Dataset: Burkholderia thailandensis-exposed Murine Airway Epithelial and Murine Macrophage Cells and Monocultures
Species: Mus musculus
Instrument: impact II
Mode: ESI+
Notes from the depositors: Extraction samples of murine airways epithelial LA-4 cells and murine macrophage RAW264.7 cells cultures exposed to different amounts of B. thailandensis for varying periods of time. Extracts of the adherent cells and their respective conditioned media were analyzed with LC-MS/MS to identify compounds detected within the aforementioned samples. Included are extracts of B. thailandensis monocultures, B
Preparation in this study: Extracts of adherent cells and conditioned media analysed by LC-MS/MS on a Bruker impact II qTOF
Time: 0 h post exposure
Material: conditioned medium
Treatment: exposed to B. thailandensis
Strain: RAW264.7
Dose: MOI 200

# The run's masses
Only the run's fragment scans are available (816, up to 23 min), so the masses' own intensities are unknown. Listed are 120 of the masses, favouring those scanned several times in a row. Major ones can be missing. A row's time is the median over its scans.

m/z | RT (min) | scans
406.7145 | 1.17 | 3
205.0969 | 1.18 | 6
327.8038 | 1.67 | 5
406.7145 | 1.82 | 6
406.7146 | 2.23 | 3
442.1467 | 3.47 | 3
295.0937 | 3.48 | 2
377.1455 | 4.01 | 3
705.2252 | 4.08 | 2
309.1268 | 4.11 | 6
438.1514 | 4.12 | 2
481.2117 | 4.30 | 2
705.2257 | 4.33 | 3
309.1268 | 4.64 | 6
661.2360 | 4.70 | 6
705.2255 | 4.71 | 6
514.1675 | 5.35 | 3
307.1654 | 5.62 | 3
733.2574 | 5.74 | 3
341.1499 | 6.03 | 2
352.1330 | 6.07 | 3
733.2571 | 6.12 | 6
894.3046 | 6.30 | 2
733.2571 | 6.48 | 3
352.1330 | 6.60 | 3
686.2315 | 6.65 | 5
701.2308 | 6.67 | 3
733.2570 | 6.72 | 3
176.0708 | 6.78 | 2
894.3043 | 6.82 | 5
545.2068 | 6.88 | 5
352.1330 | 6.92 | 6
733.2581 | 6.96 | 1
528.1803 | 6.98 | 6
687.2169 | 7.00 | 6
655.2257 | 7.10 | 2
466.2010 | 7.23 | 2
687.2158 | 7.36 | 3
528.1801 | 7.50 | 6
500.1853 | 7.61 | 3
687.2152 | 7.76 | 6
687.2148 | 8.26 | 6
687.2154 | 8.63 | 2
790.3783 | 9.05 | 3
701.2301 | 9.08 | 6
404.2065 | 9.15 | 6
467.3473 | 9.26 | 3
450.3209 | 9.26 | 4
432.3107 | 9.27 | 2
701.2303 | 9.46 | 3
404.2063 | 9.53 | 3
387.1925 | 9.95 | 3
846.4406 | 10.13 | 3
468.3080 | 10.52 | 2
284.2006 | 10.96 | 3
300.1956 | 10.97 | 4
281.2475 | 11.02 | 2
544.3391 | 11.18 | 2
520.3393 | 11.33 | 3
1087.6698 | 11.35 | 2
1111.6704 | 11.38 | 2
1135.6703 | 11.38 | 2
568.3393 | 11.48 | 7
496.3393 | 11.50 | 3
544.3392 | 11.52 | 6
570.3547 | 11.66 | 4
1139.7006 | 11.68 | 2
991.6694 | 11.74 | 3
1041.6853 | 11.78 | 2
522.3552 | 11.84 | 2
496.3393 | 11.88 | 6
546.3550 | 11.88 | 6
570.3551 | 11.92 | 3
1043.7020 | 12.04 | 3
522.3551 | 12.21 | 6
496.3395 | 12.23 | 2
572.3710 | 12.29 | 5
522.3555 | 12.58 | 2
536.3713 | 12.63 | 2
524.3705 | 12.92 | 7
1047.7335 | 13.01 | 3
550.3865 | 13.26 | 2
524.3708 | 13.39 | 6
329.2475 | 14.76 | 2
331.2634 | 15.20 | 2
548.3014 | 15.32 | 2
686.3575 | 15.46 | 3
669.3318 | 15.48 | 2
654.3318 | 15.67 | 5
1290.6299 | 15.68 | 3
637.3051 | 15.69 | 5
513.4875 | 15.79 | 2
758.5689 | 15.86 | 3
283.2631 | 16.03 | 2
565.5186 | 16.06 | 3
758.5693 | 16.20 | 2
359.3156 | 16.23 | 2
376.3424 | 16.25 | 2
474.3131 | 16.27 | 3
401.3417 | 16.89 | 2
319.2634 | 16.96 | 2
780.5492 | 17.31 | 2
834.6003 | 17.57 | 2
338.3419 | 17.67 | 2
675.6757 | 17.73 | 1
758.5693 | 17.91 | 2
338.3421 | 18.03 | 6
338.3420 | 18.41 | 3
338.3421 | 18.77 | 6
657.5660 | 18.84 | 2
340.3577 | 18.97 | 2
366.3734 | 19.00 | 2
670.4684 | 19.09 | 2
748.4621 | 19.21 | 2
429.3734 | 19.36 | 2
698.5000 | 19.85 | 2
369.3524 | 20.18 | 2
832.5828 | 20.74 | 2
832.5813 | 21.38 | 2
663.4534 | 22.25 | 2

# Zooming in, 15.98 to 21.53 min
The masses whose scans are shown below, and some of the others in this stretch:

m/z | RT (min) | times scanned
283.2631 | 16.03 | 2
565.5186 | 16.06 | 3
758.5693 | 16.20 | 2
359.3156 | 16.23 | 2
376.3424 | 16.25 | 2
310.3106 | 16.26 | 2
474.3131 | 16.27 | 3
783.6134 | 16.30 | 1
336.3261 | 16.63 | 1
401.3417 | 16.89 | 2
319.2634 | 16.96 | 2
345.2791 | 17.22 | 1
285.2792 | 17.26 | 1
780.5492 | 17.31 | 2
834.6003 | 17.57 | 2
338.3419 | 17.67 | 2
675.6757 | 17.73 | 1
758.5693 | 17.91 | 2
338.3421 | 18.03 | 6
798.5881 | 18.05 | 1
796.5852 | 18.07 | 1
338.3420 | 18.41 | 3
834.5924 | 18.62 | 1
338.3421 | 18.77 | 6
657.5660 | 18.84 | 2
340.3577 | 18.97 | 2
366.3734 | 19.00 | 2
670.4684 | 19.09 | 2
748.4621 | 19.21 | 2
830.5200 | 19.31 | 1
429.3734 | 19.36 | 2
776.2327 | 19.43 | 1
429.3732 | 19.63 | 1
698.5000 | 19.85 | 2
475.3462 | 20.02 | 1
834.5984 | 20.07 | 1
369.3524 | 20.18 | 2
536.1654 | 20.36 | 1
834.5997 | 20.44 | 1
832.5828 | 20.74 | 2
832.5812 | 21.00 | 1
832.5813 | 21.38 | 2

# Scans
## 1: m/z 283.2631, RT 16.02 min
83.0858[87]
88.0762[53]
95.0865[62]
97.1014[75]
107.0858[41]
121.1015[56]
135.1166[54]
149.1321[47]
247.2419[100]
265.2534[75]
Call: Neutral losses: H2O to 265.2534, 2 H2O to 247.2419. Assigned ions: 265.2534 C18H33O+, 247.2419 C18H31+, 83.0858 C6H11+. Ion C18H35O2+, likely [M+H]+ of C18H34O2; structure open. Likely class: Fatty Acyls.

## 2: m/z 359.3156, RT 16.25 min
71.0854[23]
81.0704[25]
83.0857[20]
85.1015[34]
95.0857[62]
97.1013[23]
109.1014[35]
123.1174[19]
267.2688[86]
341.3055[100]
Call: Tentative: MG 18:0 (C21H42O4, [M+H]+).

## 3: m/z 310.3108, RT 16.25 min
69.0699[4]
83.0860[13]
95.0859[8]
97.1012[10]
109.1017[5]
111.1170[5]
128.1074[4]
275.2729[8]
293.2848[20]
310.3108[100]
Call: Neutral losses: NH3 to 293.2848, H2O + NH3 to 275.2729. Ion C20H40NO+, likely [M+H]+ of C20H39NO; structure open.

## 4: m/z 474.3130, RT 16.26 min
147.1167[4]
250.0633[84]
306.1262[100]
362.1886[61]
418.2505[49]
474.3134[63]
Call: Neutral losses: C4H8 to 418.2505. Ion formula probably C28H45NO3P+.
Candidates for C28H44NO3P [M+H]+, with the chance of each: CC(C)(C)c1ccc(OP(N)(=O)Oc2ccc(C(C)(C)C)cc2C(C)(C)C)c(C(C)(C)C)c1 (in silico) 0.18 | not listed 0.82

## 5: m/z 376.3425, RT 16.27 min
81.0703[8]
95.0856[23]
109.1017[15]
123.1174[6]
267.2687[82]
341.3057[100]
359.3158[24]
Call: Elutes with scan 2, and together they fit one molecule, C21H42O4, as [M+H]+ there and [M+NH4]+ here. Neutral losses: NH3 to 359.3158, H2O + NH3 to 341.3057. Assigned ions: 359.3158 C21H43O4+, 341.3057 C21H41O3+, 267.2687 C18H35O+. Probably MG 18:0, C21H42O4, as [M+NH4]+.

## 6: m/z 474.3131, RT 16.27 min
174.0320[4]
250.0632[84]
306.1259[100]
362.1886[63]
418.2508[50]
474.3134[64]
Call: Neutral losses: C4H8 to 418.2508. Ion formula probably C28H45NO3P+. Likely class: Benzene and substituted derivatives.
Candidates for C28H44NO3P [M+H]+, with the chance of each: CC(C)(C)c1ccc(OP(N)(=O)Oc2ccc(C(C)(C)C)cc2C(C)(C)C)c(C(C)(C)C)c1 (in silico) 0.18 | not listed 0.82

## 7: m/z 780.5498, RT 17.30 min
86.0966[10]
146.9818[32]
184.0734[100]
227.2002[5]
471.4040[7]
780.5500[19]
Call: Ion formula probably C44H79NO8P+. This scan alone may not settle the call.

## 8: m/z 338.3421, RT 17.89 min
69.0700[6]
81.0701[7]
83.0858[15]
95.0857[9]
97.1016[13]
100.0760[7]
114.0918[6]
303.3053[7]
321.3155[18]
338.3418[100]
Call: Neutral losses: NH3 to 321.3155, H2O + NH3 to 303.3053. Ion C22H44NO+, likely [M+H]+ of C22H43NO; structure open. Likely class: Fatty Acyls.

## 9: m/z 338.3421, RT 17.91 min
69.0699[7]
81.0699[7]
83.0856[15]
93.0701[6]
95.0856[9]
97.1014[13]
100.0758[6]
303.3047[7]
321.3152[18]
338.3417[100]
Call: Neutral losses: NH3 to 321.3152, H2O + NH3 to 303.3047. Ion C22H44NO+, likely [M+H]+ of C22H43NO; structure open.

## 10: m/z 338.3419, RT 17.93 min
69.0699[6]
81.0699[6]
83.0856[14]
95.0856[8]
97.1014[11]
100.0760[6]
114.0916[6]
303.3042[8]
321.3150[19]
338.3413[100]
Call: Neutral losses: NH3 to 321.3150, H2O + NH3 to 303.3042. Ion C22H44NO+, likely [M+H]+ of C22H43NO; structure open.

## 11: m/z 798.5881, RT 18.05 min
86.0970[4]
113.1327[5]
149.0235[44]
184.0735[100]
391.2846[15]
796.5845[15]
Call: Ion formula probably C45H83NO8P+. What was isolated is the M+2 isotope of that ion.

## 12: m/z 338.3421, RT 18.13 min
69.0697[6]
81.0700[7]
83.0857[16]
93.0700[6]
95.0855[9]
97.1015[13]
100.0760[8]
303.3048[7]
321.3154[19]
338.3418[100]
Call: Neutral losses: NH3 to 321.3154, H2O + NH3 to 303.3048. Assigned ions: 321.3154 C22H41O+, 97.1015 C7H13+, 95.0855 C7H11+, 83.0857 C6H11+. Ion C22H44NO+, likely [M+H]+ of C22H43NO; structure open.

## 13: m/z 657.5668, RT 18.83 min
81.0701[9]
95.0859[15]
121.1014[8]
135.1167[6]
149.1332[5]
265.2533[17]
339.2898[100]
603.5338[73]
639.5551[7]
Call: Ion formula probably C39H77O7+.

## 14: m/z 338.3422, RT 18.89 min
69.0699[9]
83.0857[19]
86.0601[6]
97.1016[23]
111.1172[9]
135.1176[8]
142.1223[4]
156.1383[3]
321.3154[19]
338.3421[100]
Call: Neutral losses: NH3 to 321.3154. Ion C22H44NO+, likely [M+H]+ of C22H43NO; structure open.

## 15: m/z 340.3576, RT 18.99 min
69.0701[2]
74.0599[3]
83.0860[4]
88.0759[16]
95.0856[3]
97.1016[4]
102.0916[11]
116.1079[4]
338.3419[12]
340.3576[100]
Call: Assigned ions: 116.1079 C6H14NO+, 102.0916 C5H12NO+, 97.1016 C7H13+, 95.0856 C7H11+, 88.0759 C4H10NO+, 83.0860 C6H11+. Tentatively Docosanamide, CCCCCCCCCCCCCCCCCCCCCC(N)=O or a related isomer (C22H45NO, [M+H]+). Likely class: Fatty Acyls.

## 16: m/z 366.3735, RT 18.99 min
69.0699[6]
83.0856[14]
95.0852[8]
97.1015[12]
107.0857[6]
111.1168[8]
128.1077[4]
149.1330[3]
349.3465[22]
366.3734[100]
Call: Neutral losses: NH3 to 349.3465. Peaks explained: 349.3465 C24H45O+, 83.0856 C6H11+. Tentatively the lipid FA 24:1 amide (C24H47NO, [M+H]+).

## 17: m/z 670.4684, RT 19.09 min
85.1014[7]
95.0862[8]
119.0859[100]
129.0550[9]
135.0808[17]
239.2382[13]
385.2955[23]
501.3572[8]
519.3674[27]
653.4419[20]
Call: Neutral losses: NH3 to 653.4419. Peaks explained: 653.4419 C40H61O7+, 519.3674 C31H51O6+, 385.2955 C22H41O5+, 135.0808 C9H11O+, 129.0550 C6H9O3+, 119.0859 C9H11+. Ion formula probably C40H64NO7+.
Candidates for C40H60O7 [M+NH4]+, with the chance of each: CCCCCCCCCCCCCCCC(=O)OCC(O)C1OC(c2ccc(C)c(C)c2)OC2COC(c3ccc(C)c(C)c3)OC21 (in silico) 0.11 | CCCCCCCCCCCCCCCC(=O)OC(CO)C1OC(c2ccc(C)c(C)c2)OC2COC(c3ccc(C)c(C)c3)OC21 (in silico) 0.03 | not listed 0.86

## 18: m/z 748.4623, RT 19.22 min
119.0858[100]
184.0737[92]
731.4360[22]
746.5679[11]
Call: Neutral losses: NH3 to 731.4360. Fragments with one fitting formula: 119.0858 C9H11+. Candidate ion formulas, none certain: C41H66NO11+ 0.60. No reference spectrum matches.

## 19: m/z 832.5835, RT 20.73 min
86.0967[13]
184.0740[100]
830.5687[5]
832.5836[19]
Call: Ion C48H83NO8P+, likely [M+H]+ of C48H82NO8P; structure open. Likely class: Glycerophospholipids.

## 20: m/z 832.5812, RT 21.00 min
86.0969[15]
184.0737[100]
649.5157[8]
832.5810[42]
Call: Ion formula probably C46H84NNaO8P+.

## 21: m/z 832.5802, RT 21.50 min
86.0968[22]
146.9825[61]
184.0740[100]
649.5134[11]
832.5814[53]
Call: Ion formula probably C48H83NO8P+. This scan alone may not settle the call.

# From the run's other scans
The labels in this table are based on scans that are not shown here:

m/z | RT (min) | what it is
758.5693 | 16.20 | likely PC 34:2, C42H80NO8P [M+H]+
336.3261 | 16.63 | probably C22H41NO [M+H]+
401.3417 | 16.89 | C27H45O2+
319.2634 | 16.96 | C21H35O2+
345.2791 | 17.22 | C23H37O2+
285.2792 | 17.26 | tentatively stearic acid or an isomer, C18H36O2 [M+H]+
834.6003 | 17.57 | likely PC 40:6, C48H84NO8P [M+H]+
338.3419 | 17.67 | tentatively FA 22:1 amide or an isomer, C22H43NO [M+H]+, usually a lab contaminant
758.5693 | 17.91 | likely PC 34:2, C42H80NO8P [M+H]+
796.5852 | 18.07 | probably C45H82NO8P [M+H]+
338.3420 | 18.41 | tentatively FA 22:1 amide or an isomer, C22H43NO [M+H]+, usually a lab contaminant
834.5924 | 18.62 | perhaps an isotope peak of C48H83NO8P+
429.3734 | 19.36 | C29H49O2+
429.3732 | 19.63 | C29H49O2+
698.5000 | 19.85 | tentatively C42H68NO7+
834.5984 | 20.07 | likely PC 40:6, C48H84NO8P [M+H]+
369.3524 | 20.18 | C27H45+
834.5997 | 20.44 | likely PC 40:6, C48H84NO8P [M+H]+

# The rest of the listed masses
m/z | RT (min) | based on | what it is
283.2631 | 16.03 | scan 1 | probably C18H34O2 [M+H]+
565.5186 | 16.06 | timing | probably [2M+H]+ of the molecule that gives 283.2631 (C18H34O2)
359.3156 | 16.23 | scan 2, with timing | probably [M+H]+ of the molecule that gives 376.3424 (likely MG 18:0)
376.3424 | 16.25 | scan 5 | likely MG 18:0, C21H42O4 [M+NH4]+
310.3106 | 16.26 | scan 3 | probably C20H39NO [M+H]+
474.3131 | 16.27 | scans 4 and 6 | tentatively C28H45NO3P+
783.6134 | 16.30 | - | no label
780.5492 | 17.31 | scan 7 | tentatively C44H79NO8P+
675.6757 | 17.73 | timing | probably [2M+H]+ of the molecule that gives 338.3419 (tentatively FA 22:1 amide or an isomer), usually a lab contaminant
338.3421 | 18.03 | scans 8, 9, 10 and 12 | probably C22H43NO [M+H]+
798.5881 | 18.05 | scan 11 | perhaps an isotope peak of C45H83NO8P+
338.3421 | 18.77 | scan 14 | probably C22H43NO [M+H]+
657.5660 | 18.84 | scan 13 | tentatively C39H77O7+
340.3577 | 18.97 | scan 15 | tentatively Docosanamide or an isomer, C22H45NO [M+H]+, usually a lab contaminant
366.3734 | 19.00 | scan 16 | tentatively FA 24:1 amide, C24H47NO [M+H]+, usually a lab contaminant
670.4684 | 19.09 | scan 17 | tentatively C40H64NO7+
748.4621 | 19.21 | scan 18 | no label
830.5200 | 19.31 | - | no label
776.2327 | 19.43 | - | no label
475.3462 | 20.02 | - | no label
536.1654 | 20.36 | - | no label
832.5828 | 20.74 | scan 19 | probably C48H82NO8P [M+H]+
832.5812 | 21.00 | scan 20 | tentatively C46H84NNaO8P+
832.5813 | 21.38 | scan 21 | tentatively C48H83NO8P+

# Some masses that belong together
- At 16.03 min, 2 masses probably come from one molecule, C18H34O2: 283.2631 [M+H]+ and 565.5186 [2M+H]+.
- At 16.25 min, 2 masses probably come from one molecule, likely MG 18:0 (C21H42O4): 376.3424 [M+NH4]+ and 359.3156 [M+H]+.
- At 17.67 min, 2 masses probably come from one molecule, tentatively FA 22:1 amide or an isomer (C22H43NO), usually a lab contaminant: 338.3419 [M+H]+ and 675.6757 [2M+H]+.